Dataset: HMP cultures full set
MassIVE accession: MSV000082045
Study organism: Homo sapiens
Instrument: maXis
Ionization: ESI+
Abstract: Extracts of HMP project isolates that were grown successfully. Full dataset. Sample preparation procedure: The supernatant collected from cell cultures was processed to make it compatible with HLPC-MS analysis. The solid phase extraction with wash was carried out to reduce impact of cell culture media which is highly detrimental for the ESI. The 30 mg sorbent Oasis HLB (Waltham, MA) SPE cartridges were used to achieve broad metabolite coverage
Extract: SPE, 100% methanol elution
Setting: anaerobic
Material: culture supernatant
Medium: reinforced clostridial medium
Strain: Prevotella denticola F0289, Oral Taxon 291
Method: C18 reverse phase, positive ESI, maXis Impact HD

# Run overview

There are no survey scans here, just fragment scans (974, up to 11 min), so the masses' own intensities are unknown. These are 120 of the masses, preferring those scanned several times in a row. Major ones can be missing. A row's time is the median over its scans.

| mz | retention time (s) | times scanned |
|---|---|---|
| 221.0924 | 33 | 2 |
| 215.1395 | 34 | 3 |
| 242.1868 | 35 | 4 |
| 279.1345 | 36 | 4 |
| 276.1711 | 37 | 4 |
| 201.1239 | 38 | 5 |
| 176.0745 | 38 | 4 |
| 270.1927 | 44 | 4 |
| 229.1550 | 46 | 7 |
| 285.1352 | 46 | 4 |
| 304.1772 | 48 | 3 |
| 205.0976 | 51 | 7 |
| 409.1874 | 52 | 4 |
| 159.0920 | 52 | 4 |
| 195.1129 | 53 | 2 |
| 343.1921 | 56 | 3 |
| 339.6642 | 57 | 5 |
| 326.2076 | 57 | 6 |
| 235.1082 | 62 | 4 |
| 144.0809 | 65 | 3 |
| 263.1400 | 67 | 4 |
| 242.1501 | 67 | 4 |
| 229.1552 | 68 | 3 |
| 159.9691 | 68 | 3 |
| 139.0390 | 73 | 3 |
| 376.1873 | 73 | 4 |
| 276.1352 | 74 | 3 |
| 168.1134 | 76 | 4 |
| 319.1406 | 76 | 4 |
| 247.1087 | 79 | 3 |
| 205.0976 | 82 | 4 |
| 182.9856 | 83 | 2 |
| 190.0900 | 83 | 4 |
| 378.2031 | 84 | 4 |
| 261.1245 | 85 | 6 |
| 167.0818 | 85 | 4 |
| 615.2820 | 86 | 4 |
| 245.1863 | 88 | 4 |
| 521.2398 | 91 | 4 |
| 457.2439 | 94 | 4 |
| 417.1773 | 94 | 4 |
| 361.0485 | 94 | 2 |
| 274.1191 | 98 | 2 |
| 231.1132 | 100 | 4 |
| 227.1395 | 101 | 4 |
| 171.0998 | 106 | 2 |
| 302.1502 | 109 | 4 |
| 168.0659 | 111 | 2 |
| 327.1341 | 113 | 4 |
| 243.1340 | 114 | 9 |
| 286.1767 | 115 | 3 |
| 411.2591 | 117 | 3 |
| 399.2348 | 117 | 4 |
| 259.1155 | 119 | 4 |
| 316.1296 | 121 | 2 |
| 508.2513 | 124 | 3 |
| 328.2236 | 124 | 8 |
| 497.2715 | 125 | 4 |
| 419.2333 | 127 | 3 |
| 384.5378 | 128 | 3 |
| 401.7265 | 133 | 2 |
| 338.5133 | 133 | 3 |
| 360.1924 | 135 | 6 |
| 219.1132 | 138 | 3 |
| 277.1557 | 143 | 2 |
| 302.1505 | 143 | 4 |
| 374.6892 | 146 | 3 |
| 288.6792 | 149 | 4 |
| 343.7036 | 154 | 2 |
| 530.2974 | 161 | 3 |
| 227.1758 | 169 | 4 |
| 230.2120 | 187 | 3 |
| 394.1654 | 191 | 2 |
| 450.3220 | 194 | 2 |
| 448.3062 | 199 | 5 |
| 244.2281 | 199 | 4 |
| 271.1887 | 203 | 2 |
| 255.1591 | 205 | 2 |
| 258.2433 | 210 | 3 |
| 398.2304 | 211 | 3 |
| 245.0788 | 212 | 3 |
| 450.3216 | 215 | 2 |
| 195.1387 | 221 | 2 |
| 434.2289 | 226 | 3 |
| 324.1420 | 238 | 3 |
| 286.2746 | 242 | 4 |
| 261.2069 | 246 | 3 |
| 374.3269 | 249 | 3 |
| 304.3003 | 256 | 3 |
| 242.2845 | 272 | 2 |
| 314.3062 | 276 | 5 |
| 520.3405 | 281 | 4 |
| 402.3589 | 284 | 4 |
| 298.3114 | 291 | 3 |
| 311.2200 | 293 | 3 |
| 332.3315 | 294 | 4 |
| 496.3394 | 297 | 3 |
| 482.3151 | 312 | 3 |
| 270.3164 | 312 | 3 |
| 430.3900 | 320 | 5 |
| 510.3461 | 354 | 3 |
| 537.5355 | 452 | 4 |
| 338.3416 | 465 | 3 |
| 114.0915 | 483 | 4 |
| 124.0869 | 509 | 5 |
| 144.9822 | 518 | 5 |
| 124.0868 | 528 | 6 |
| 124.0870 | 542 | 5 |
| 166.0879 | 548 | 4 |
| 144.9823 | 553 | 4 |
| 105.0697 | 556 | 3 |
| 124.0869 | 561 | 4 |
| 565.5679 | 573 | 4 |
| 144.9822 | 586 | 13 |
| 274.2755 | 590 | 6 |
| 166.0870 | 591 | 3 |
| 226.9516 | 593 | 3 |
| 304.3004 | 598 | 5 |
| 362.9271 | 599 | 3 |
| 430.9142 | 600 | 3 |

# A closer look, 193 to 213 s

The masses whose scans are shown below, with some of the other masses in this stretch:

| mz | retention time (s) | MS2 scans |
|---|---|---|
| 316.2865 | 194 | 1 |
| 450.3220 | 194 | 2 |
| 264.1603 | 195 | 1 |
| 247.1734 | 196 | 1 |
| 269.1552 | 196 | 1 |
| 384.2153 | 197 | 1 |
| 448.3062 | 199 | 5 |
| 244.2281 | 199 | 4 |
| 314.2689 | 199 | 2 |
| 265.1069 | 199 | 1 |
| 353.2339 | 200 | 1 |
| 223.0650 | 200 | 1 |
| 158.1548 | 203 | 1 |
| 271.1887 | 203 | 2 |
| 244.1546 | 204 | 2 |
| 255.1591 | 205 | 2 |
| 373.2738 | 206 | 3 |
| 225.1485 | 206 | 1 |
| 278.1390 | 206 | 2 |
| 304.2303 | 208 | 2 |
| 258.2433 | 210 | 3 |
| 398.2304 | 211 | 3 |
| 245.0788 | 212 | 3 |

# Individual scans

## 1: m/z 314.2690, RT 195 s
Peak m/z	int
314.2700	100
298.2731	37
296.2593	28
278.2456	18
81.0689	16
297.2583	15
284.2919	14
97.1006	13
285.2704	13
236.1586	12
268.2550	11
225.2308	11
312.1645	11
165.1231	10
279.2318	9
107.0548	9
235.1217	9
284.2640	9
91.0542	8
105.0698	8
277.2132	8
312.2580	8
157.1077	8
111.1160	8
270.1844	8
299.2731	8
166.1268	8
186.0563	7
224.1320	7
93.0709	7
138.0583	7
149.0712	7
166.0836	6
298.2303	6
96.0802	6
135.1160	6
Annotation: Losses from the precursor: H2O to 296.2593, H2O + NH3 to 279.2318, 2 H2O to 278.2456. Fragments: 296.2593 C18H34NO2+, 278.2456 C18H32NO+, 97.1006 C7H13+, 81.0689 C6H9+. The ion is C18H36NO3+.

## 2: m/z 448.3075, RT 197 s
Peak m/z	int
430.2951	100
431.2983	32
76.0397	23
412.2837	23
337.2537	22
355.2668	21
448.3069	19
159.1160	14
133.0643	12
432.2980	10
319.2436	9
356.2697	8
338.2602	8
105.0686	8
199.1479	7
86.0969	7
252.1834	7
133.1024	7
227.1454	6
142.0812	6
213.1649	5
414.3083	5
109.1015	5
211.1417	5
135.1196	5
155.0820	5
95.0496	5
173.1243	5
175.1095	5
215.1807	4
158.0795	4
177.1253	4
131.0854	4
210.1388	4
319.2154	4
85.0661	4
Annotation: Losses from the precursor: H2O to 430.2951, 2 H2O to 412.2837. Fragment formulas: 430.2951 C26H40NO4+, 412.2837 C26H38NO3+, 337.2537 C24H33O+, 76.0397 C2H6NO2+. Ion C26H42NO5+, likely [M+H]+ of C26H41NO5; structure open.

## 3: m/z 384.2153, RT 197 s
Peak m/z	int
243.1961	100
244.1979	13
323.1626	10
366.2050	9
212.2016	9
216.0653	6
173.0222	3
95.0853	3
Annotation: Fragments: 366.2050 C16H33NO6P+, 323.1626 C14H28O6P+, 243.1961 C14H27O3+. lysophosphatidylethanolamine; LPE 11:0; C16H34NO7P; [M+H]+.

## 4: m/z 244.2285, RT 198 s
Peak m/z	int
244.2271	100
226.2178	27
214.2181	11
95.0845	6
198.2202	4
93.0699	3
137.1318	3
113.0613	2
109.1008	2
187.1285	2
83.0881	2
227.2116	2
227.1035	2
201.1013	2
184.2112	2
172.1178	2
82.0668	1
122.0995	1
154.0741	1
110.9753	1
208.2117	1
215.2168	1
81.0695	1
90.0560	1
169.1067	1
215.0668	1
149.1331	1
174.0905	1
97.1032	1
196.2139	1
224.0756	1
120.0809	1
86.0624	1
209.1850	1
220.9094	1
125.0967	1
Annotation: Losses from the precursor: H2O to 226.2178, CH2O to 214.2181. Best ion formula, uncertain: C14H30NO2+.

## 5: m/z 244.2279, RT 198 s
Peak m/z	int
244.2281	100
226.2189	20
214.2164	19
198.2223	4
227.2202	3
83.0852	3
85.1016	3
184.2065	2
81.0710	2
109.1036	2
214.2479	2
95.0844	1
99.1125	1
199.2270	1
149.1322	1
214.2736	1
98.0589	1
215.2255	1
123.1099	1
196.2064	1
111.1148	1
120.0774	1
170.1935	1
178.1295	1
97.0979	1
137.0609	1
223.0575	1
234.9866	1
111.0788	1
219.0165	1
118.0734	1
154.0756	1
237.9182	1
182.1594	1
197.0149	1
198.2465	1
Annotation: Losses from the precursor: CH2O to 214.2164, CH2O2 to 198.2223, C2H4O2 to 184.2065. Fragments: 214.2164 C13H28NO+, 198.2223 C13H28N+. Ion C14H30NO2+, likely [M+H]+ of C14H29NO2; structure open.

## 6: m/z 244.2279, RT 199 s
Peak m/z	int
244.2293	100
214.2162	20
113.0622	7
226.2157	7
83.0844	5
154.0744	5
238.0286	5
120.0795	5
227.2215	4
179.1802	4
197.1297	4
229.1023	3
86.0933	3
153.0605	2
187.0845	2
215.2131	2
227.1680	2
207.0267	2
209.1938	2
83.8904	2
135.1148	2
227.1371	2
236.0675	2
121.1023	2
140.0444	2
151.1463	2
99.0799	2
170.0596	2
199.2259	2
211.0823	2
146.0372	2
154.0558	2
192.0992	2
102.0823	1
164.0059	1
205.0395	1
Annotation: Losses from the precursor: H2O to 226.2157, CH2O to 214.2162. Small ions: 83.0844 C6H11+.

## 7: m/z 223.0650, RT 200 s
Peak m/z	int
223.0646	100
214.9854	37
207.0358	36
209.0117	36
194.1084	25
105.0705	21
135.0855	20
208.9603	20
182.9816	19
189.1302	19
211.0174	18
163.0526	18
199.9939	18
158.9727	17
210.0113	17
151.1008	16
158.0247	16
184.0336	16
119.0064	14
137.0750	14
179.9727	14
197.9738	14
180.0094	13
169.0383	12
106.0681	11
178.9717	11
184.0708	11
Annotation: Reads as siloxane background ion. This scan alone may not settle the call.

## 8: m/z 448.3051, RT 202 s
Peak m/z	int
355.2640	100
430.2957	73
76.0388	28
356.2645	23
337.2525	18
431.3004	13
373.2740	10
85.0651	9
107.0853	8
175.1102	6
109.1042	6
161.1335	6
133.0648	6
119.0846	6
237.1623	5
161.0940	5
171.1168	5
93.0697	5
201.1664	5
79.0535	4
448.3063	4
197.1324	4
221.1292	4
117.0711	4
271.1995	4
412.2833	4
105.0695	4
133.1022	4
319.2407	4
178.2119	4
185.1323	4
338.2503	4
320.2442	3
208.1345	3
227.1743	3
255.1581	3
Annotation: Peaks explained: 430.2957 C26H40NO4+, 355.2640 C24H35O2+, 337.2525 C24H33O+, 76.0388 C2H6NO2+. The ion is C26H42NO5+.

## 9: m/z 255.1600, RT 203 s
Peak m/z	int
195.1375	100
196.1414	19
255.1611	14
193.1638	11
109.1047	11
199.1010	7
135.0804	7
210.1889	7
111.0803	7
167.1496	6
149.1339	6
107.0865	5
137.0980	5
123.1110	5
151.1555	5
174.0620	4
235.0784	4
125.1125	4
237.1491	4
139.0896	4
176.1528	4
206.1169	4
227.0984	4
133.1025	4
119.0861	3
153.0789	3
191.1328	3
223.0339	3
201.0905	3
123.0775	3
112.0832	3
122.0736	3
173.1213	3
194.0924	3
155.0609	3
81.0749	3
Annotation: Losses from the precursor: C2H4O2 to 195.1375. Assigned product ions: 195.1375 C12H19O2+, 135.0804 C9H11O+, 111.0803 C7H11O+. Best ion formula, uncertain: C14H23O4+.

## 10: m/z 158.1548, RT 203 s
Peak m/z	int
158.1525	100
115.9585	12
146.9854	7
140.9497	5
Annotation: Best ion formula, uncertain: C9H20NO+. This scan alone may not settle the call.

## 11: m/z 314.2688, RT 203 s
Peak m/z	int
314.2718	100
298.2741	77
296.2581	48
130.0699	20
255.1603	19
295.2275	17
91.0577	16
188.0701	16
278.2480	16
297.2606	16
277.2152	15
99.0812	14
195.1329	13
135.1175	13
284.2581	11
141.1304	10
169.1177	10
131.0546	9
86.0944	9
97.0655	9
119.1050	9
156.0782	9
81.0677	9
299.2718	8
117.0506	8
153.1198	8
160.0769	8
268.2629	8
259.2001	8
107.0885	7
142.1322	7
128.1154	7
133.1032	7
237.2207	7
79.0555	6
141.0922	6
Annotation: Losses from the precursor: H2O to 296.2581, CH2O to 284.2581, 2 H2O to 278.2480, CH2O2 to 268.2629. Candidate ion formulas, none certain: C18H36NO3+ 0.94. If right, neutral C18H35NO3, [M+H]+. Assuming C18H36NO3+: assigned product ions: 296.2581 C18H34NO2+, 278.2480 C18H32NO+.

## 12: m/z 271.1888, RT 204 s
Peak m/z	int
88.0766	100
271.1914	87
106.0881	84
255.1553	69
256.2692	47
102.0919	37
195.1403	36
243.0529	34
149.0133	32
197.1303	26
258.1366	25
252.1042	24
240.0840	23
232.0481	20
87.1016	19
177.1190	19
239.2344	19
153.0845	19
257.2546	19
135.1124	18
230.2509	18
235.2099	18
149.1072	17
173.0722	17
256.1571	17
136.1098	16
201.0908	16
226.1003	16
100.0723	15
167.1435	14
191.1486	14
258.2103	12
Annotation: Small ions: 167.1435 C11H19O+.

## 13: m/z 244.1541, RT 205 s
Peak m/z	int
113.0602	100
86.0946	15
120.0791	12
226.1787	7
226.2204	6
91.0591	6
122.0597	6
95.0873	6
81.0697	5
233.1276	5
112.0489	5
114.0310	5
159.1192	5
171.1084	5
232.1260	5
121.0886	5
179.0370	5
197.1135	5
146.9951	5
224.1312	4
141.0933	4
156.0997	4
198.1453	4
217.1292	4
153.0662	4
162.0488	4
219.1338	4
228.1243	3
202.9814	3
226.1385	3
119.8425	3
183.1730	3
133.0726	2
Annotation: The ion is C12H22NO4+. Class: Carboxylic acids and derivatives.

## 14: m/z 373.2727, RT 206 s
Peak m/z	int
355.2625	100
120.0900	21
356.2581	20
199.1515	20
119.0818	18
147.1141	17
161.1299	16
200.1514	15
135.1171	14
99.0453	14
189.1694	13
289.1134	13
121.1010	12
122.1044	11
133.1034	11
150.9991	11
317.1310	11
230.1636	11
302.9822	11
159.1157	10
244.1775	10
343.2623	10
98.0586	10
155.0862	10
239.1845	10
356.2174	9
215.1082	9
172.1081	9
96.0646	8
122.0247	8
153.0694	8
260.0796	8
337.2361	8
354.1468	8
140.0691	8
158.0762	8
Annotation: Losses from the precursor: H2O to 355.2625. Fragments: 355.2625 C24H35O2+, 135.1171 C10H15+, 121.1010 C9H13+. The ion is C24H37O3+. Some main peaks are unassigned, so the spectrum may be mixed.

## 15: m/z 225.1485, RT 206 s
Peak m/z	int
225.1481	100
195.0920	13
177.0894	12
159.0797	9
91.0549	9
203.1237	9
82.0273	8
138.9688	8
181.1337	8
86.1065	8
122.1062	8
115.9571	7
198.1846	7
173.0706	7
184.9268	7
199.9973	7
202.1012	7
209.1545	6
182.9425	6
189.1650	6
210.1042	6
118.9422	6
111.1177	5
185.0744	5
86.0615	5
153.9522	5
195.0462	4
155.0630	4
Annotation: Fragment formulas: 177.0894 C11H13O2+, 159.0797 C11H11O+, 111.1177 C8H15+, 91.0549 C7H7+. Best ion formula, uncertain: C13H21O3+.

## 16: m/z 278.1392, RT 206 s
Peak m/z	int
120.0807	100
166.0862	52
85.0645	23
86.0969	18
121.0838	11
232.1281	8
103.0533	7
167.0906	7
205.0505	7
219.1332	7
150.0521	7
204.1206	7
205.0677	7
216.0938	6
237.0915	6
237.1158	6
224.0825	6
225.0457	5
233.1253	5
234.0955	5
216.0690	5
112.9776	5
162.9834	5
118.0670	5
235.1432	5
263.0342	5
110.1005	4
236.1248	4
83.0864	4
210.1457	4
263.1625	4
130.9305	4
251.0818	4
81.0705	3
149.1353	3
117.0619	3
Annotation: Assigned product ions: 166.0862 C9H12NO2+, 120.0807 C8H10N+. Ion C15H20NO4+, likely [M+H]+ of C15H19NO4; structure open. Class: Carboxylic acids and derivatives.

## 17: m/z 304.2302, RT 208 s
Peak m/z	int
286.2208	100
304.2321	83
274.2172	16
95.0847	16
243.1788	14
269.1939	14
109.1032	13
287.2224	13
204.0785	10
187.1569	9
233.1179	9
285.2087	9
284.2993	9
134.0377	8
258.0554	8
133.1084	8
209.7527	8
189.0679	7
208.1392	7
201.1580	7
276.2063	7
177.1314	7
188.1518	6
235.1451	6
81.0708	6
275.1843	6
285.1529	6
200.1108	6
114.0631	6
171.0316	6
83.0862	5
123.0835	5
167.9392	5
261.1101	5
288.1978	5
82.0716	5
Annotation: Losses from the precursor: H2O + NH3 to 269.1939. Best ion formula, uncertain: C16H34NO2S+. This scan alone may not settle the call.

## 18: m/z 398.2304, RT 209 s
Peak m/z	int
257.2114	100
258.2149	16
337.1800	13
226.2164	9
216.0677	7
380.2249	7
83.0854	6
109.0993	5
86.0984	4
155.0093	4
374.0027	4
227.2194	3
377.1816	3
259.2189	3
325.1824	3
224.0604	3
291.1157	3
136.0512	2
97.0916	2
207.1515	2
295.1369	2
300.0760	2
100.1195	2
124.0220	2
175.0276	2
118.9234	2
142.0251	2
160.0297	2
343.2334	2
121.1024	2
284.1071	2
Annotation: Assigned ions: 257.2114 C15H29O3+, 226.2164 C14H28NO+, 155.0093 C3H8O5P+, 83.0854 C6H11+. Fragments are those of a lysophosphatidylethanolamine. Mass fits LPE 12:0, C17H36NO7P, as [M+H]+.

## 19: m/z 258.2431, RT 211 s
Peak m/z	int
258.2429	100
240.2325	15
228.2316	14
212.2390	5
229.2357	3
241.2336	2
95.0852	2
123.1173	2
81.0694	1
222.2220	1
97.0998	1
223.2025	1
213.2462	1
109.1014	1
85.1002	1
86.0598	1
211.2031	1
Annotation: Losses from the precursor: H2O to 240.2325, CH2O to 228.2316. Fragment formulas: 240.2325 C15H30NO+, 228.2316 C14H30NO+, 123.1173 C9H15+, 95.0852 C7H11+. Ion C15H32NO2+, likely [M+H]+ of C15H31NO2; structure open.

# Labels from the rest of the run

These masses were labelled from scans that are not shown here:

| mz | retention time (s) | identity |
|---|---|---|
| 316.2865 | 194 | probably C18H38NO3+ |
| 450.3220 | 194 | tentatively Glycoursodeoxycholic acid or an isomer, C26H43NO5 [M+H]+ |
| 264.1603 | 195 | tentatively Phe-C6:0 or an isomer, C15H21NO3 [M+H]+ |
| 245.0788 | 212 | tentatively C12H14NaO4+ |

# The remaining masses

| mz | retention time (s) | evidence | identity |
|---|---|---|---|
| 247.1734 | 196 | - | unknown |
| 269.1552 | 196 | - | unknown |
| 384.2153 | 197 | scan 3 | LPE 11:0, C16H34NO7P [M+H]+ |
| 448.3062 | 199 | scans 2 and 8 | probably C26H41NO5 [M+H]+ |
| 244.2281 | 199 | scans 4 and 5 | probably C14H29NO2 [M+H]+ |
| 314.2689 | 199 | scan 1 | probably C18H36NO3+ |
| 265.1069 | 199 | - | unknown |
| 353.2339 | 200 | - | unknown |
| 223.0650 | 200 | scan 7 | probably a siloxane background ion |
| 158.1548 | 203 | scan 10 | tentatively C9H20NO+ |
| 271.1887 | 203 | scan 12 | unknown |
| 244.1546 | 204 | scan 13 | C12H22NO4+ |
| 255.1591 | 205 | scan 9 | tentatively C14H23O4+ |
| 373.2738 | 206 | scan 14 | probably C24H37O3+ (the spectrum may be mixed) |
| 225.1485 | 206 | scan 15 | tentatively C13H21O3+ |
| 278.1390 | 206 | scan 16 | probably C15H19NO4 [M+H]+ |
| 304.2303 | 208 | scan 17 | tentatively C16H34NO2S+ |
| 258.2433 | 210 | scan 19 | probably C15H31NO2 [M+H]+ |
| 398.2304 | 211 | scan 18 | LPE 12:0, C17H36NO7P [M+H]+ |